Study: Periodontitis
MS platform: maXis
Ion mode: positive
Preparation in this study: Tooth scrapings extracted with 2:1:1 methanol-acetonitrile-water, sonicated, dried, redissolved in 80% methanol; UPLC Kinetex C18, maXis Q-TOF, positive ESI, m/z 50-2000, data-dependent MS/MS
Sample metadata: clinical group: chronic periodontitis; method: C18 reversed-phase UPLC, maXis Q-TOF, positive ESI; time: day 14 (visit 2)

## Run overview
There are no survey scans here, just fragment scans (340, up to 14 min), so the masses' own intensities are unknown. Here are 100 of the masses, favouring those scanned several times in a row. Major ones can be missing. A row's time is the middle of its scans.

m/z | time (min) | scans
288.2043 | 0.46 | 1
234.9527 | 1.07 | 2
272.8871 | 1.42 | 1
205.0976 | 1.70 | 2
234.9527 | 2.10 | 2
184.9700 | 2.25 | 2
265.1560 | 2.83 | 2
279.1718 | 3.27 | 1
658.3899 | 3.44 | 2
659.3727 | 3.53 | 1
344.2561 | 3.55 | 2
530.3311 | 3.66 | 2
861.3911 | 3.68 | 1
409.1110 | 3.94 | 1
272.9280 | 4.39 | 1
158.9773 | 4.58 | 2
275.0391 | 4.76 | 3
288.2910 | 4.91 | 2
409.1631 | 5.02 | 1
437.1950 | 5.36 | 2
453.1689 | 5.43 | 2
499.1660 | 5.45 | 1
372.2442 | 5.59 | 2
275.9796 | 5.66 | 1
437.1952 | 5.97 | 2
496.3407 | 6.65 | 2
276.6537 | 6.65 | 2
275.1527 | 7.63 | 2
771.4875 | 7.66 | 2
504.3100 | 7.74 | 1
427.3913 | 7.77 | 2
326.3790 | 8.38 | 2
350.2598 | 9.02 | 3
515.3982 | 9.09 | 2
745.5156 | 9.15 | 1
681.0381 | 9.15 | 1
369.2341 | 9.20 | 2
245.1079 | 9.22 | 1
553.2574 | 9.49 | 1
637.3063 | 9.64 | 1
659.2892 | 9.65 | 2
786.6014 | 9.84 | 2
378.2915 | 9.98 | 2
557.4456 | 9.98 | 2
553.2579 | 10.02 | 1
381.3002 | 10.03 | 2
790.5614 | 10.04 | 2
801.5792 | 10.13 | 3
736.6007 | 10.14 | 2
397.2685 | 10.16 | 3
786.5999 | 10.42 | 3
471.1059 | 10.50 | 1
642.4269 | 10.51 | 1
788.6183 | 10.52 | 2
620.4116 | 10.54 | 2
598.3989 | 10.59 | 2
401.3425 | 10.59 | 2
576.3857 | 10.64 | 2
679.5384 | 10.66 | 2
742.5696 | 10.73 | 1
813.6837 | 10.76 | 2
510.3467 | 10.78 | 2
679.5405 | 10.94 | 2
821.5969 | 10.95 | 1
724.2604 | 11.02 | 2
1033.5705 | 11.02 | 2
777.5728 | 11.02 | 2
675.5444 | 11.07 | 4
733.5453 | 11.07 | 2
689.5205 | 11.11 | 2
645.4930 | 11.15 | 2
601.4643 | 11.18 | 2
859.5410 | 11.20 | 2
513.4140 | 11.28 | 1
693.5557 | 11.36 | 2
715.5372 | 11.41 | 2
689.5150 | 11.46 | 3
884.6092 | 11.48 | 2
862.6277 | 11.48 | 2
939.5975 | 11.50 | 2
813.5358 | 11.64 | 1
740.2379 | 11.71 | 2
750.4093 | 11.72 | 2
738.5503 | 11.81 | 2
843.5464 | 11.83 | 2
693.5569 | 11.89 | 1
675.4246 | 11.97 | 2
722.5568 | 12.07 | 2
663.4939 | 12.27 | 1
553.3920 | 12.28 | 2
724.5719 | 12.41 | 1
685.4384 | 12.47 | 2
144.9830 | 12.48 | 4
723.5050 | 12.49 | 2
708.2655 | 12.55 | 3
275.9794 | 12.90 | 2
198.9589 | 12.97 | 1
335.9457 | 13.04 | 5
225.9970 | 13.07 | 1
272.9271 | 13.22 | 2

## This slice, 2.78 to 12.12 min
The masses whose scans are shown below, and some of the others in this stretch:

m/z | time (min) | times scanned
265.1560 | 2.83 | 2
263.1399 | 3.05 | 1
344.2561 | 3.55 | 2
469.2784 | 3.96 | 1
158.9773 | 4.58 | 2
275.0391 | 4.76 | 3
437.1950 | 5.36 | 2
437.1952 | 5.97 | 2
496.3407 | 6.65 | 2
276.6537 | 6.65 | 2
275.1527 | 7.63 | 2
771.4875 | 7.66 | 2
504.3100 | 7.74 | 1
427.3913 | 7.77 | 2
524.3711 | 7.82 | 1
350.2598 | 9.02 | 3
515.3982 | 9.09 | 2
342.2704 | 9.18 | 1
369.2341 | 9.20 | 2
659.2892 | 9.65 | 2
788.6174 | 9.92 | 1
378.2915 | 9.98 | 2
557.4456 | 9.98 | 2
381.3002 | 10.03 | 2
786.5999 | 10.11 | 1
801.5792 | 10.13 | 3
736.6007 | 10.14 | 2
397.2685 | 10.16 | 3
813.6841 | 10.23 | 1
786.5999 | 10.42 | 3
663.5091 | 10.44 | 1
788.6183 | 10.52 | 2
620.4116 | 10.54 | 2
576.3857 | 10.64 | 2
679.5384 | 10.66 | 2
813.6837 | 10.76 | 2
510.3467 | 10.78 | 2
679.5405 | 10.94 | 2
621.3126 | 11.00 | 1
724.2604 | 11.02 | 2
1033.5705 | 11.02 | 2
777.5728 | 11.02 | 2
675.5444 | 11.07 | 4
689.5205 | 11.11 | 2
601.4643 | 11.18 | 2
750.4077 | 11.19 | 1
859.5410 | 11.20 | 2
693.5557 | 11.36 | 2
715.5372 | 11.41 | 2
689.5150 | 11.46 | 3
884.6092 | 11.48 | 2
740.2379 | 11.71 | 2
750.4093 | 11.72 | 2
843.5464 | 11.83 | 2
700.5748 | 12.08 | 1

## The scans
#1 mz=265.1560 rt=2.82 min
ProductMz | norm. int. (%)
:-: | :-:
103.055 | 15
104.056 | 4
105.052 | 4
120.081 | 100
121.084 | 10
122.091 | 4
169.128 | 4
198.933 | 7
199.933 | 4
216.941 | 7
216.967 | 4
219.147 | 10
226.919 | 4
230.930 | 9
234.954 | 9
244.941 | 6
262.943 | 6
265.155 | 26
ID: Likely formula C14H20N2O3 ([M+H]+, ion C14H21N2O3+). Class: Carboxylic acids and derivatives.
Structure candidates for C14H20N2O3 [M+H]+, most likely first:
- Phenylalanylvaline, CC(C)C(NC(=O)C(N)Cc1ccccc1)C(=O)O (0.22)
- none of these (0.78)
Fragment ions:
- 103.055 C8H7+ loss of C6H14N2O3
- 120.081 C8H10N+ loss of C6H11NO3
- 265.155 C14H21N2O3+ (precursor)

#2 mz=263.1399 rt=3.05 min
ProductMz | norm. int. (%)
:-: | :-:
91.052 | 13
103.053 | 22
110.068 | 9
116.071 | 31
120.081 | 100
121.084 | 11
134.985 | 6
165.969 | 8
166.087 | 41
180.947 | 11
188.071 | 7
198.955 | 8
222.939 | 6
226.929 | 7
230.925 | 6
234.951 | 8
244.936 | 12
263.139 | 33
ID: Tentative composition C14H19N2O3+. Class: Carboxylic acids and derivatives.
Fragment ions:
- 103.053 C8H7+ loss of C6H12N2O3
- 116.071 C5H10NO2+ loss of C9H9NO
- 120.081 C8H10N+ loss of C6H9NO3
- 166.087 C9H12NO2+ loss of C5H7NO
- 188.071 C11H10NO2+ loss of C3H9NO
- 263.139 C14H19N2O3+ (precursor)

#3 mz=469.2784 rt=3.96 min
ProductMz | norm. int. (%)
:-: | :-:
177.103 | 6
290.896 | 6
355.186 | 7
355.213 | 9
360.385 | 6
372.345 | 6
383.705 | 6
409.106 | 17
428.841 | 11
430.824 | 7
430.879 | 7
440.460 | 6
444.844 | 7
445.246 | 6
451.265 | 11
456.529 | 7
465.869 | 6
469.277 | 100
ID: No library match. No confident formula. Losses from the precursor: H2O to 451.265.

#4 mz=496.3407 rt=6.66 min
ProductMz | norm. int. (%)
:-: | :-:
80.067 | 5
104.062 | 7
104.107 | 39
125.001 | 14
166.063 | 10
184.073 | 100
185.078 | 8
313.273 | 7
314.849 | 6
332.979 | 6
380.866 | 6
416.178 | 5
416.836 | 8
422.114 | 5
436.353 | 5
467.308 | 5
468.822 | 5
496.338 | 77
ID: Lipid: LPC 16:0 (C24H50NO7P, [M+H]+).
Fragment ions:
- 104.107 C5H14NO+
- 125.001 C2H6O4P+
- 166.063 C5H13NO3P+
- 184.073 C5H15NO4P+
- 313.273 C19H37O3+ loss of C5H14NO4P
- 496.338 C24H51NO7P+ (precursor)

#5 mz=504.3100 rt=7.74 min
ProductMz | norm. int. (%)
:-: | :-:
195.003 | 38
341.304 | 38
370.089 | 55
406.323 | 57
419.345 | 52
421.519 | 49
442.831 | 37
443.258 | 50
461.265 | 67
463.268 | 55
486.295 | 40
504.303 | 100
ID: Tentatively the lipid LPE 18:0 (C23H48NO7P, [M+Na]+).
Fragment ions:
- 195.003 C3H9NaO6P+
- 341.304 C21H41O3+ loss of C2H7NNaO4P
- 443.258 C21H41NaO6P+ loss of C2H7NO
- 461.265 C21H43NaO7P+ loss of C2H5N
- 486.295 C23H46NNaO6P+ loss of H2O
- 504.303 C23H48NNaO7P+ (precursor)

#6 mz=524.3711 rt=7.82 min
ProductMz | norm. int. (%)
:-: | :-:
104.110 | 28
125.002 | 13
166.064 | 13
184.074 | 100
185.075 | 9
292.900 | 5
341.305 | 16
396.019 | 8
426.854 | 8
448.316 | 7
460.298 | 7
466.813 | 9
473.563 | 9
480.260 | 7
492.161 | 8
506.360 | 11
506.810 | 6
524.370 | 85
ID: The ion is C26H55NO7P+. Class: Glycerophospholipids.
Fragment ions:
- 125.002 C2H6O4P+
- 184.074 C5H15NO4P+
- 341.305 C21H41O3+ loss of C5H14NO4P
- 448.316 C23H47NO5P+ loss of C3H8O2
- 506.360 C26H53NO6P+ loss of H2O
- 524.370 C26H55NO7P+ (precursor)

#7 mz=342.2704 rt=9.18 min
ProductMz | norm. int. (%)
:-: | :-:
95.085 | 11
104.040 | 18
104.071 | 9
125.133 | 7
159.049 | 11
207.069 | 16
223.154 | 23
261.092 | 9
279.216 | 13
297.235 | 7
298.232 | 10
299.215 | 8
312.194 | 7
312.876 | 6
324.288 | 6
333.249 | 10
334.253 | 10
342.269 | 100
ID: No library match. No confident formula.

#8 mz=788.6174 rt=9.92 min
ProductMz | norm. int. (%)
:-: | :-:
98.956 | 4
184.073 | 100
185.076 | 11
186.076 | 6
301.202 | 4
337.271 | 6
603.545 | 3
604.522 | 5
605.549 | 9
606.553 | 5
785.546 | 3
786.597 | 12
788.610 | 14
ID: phosphatidylcholine; PC 36:1; C44H86NO8P; [M+H]+.
Fragment ions:
- 184.073 C5H15NO4P+
- 337.271 C21H37O3+
- 788.610 C44H87NO8P+ (precursor)

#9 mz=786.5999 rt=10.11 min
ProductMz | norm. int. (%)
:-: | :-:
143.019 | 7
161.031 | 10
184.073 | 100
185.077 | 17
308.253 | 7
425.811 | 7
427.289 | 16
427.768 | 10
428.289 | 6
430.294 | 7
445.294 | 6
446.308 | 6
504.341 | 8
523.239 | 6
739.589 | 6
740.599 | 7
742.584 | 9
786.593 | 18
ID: [M+H]+ of PC 36:2, C44H84NO8P (rule-based lipid annotation).
Fragment ions:
- 184.073 C5H15NO4P+
- 445.294 C20H46O8P+
- 504.341 C26H51NO6P+
- 740.599 C43H83NO6P+ loss of CH2O2
- 742.584 C42H81NO7P+ loss of C2H4O
- 786.593 C44H85NO8P+ (precursor)

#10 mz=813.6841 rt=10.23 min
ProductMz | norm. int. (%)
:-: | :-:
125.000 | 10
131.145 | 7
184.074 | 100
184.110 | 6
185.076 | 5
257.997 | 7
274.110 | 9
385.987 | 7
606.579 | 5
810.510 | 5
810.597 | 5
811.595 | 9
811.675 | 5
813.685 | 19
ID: [M+H]+ of SM 42:2;O2, C47H93N2O6P (rule-based lipid annotation). Sum composition; the individual chains are not resolved.
Fragment ions:
- 184.074 C5H15NO4P+
- 184.110 C6H19NO3P+
- 813.685 C47H94N2O6P+ (precursor)

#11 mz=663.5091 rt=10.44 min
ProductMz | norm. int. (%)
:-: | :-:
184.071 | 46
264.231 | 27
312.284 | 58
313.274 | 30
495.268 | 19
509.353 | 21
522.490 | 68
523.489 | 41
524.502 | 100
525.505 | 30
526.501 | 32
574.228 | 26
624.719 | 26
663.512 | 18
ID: Tentative composition C36H73NO7P+. The selected precursor is its M+1 isotope peak.

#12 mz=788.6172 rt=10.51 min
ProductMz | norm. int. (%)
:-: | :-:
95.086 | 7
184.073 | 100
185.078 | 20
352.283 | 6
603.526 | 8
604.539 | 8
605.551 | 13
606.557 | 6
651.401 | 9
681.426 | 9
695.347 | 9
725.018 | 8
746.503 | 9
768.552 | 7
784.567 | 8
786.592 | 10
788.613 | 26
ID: [M+H]+ of PC 36:1, C44H86NO8P (rule-based lipid annotation).
Fragment ions:
- 95.086 C7H11+
- 184.073 C5H15NO4P+
- 352.283 C21H38NO3+
- 604.539 C35H75NO4P+ loss of C9H12O4
- 605.551 C39H73O4+ loss of C5H14NO4P
- 788.613 C44H87NO8P+ (precursor)

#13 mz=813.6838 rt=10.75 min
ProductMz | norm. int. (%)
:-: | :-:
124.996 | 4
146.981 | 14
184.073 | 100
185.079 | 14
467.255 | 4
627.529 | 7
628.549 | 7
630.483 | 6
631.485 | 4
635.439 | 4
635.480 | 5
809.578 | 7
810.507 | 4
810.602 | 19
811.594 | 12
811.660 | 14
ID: Likely formula C47H93N2O6P ([M+H]+, ion C47H94N2O6P+). Class: Sphingolipids.
Fragment ions:
- 184.073 C5H15NO4P+
- 630.483 C35H69NO6P+ loss of C12H25N

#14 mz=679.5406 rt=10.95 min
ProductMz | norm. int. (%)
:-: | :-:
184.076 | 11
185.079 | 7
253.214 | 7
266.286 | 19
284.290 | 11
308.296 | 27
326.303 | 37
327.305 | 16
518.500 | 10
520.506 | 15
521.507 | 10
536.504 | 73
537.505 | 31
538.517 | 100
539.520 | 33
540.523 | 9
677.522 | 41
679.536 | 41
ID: The ion is C36H76N2O7P+. Class: Organic phosphoric acids and derivatives.
Fragment ions:
- 184.076 C12H10NO+
- 253.214 C16H29O2+
- 266.286 C18H36N+
- 308.296 C20H38NO+
- 326.303 C20H40NO2+
- 521.507 C33H65N2O2+
- 536.504 C34H66NO3+
- 538.517 C34H68NO3+ loss of C2H8NO4P
- 679.536 C36H76N2O7P+ (precursor)

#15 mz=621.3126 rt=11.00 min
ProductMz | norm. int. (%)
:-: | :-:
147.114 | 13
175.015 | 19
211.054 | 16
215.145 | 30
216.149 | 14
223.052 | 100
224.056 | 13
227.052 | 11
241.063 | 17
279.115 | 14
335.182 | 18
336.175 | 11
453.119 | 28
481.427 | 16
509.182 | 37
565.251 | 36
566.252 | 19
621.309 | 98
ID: Likely formula C33H50O7P2 ([M+H]+, ion C33H51O7P2+).
Structure candidates for C33H50O7P2 [M+H]+, most likely first:
- CC(C)(C)c1ccc(OP2OCC3(CO2)COP(=O)(Oc2ccc(C(C)(C)C)cc2C(C)(C)C)OC3)c(C(C)(C)C)c1 (0.11)
- none of these (0.89)
Fragment ions:
- 175.015 C6H8O4P+
- 215.145 C15H19O+
- 453.119 C21H27O7P2+ loss of C12H24
- 509.182 C25H35O7P2+ loss of C8H16
- 565.251 C29H43O7P2+ loss of C4H8
- 621.309 C33H51O7P2+ (precursor)

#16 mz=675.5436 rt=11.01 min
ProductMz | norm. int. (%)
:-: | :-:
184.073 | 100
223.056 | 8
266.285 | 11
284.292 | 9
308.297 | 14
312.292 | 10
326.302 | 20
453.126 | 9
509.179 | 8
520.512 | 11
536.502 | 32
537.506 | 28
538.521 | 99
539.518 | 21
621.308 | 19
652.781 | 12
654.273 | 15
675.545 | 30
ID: sphingomyelin; SM 32:1;O2; C37H75N2O6P; [M+H]+.
Fragment ions:
- 184.073 C5H15NO4P+
- 266.285 C18H36N+
- 284.292 C18H38NO+
- 308.297 C20H38NO+
- 312.292 C19H38NO2+
- 326.302 C20H40NO2+
- 520.512 C34H66NO2+ loss of C3H10NO4P
- 538.521 C34H68NO3+ loss of C3H8NO3P
- 539.518 C33H67N2O3+ loss of C4H9O3P
- 675.545 C37H76N2O6P+ (precursor)

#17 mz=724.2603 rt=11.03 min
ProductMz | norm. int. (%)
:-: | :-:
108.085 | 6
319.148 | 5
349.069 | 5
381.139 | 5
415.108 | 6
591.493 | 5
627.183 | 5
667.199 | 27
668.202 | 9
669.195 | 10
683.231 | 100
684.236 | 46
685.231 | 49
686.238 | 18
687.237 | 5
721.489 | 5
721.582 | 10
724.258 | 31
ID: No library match. Formula candidates: C37H42NO14+, score 0.10.

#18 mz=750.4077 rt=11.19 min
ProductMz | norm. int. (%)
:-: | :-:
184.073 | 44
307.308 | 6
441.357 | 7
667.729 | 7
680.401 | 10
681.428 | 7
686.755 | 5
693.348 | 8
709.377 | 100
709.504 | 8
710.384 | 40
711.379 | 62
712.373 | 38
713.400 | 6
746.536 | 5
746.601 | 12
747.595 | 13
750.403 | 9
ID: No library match. Formula candidates: C39H60NO13+, score 0.15.

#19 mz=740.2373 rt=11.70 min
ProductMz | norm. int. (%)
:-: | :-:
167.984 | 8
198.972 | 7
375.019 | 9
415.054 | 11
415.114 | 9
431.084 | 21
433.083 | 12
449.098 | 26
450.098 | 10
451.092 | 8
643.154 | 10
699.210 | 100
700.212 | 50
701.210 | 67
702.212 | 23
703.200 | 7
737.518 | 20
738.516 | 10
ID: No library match. Formula candidates: C33H42NO18+, score 0.27; C40H38NO13+, score 0.13.

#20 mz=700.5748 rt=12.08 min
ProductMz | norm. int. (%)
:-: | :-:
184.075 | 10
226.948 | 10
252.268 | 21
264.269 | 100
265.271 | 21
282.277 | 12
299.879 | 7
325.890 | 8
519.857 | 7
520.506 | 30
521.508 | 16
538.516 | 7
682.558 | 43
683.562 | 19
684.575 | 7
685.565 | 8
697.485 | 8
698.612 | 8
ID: HexCer 18:1;O2/16:0, C40H77NO8, [M+H]+; hexosylceramide by its class-specific fragments.
Fragment ions:
- 252.268 C17H34N+
- 264.269 C18H34N+
- 282.277 C18H36NO+
- 520.506 C34H66NO2+ loss of C6H12O6
- 521.508 C38H65+
- 538.516 C34H68NO3+ loss of C6H10O5
- 682.558 C40H76NO7+ loss of H2O

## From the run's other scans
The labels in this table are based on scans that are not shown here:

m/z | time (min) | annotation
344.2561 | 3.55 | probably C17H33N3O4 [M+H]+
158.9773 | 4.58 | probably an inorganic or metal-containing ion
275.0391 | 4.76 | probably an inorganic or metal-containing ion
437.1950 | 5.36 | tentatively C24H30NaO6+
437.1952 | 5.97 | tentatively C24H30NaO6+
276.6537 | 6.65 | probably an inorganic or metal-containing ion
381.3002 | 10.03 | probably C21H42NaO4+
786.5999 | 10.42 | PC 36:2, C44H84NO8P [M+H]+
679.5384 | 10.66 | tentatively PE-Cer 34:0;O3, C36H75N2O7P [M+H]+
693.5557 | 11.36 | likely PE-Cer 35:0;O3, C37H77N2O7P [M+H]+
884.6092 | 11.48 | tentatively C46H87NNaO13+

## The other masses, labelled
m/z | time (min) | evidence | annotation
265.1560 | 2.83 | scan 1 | probably C14H20N2O3 [M+H]+
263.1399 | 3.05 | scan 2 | tentatively C14H19N2O3+
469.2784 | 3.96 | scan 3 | unknown
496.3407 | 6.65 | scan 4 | LPC 16:0, C24H50NO7P [M+H]+
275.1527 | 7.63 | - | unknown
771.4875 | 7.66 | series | probably an ethoxylated polymer, one of a series with steps of C2H4O
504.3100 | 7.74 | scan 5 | tentatively LPE 18:0, C23H48NO7P [M+Na]+
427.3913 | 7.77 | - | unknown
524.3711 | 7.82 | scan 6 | C26H55NO7P+
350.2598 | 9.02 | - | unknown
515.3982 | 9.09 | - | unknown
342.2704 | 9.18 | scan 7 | unknown
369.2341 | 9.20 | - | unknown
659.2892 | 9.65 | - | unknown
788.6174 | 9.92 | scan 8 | PC 36:1, C44H86NO8P [M+H]+
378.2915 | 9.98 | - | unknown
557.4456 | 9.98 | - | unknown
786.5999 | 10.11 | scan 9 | PC 36:2, C44H84NO8P [M+H]+
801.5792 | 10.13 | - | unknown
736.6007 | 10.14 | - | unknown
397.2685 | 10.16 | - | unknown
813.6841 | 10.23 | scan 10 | SM 42:2;O2, C47H93N2O6P [M+H]+
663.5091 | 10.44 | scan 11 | perhaps an isotope peak of C36H73NO7P+
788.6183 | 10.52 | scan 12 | PC 36:1, C44H86NO8P [M+H]+
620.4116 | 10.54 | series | probably an ethoxylated polymer, one of a series with steps of C2H4O
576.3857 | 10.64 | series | probably an ethoxylated polymer, one of a series with steps of C2H4O
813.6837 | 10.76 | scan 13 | probably C47H93N2O6P [M+H]+
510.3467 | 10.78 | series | probably an ethoxylated polymer, one of a series with steps of C2H4O
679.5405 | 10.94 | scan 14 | C36H76N2O7P+
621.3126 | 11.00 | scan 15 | probably C33H50O7P2 [M+H]+
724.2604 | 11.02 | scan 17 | unknown
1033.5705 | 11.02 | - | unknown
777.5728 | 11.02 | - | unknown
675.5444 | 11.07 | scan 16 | SM 32:1;O2, C37H75N2O6P [M+H]+
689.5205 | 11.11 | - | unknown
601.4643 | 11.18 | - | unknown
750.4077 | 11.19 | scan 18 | unknown
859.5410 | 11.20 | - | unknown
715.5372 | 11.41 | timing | probably [M+Na]+ of the molecule that gives 693.5557 (likely PE-Cer 35:0;O3)
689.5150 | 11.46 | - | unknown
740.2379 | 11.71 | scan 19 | unknown
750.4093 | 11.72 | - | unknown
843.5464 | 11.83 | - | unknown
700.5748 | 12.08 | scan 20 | HexCer 18:1;O2/16:0, C40H77NO8 [M+H]+

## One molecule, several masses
- At 11.36 min, 2 masses probably come from one molecule, likely PE-Cer 35:0;O3 (C37H77N2O7P): 693.5557 [M+H]+ and 715.5372 [M+Na]+.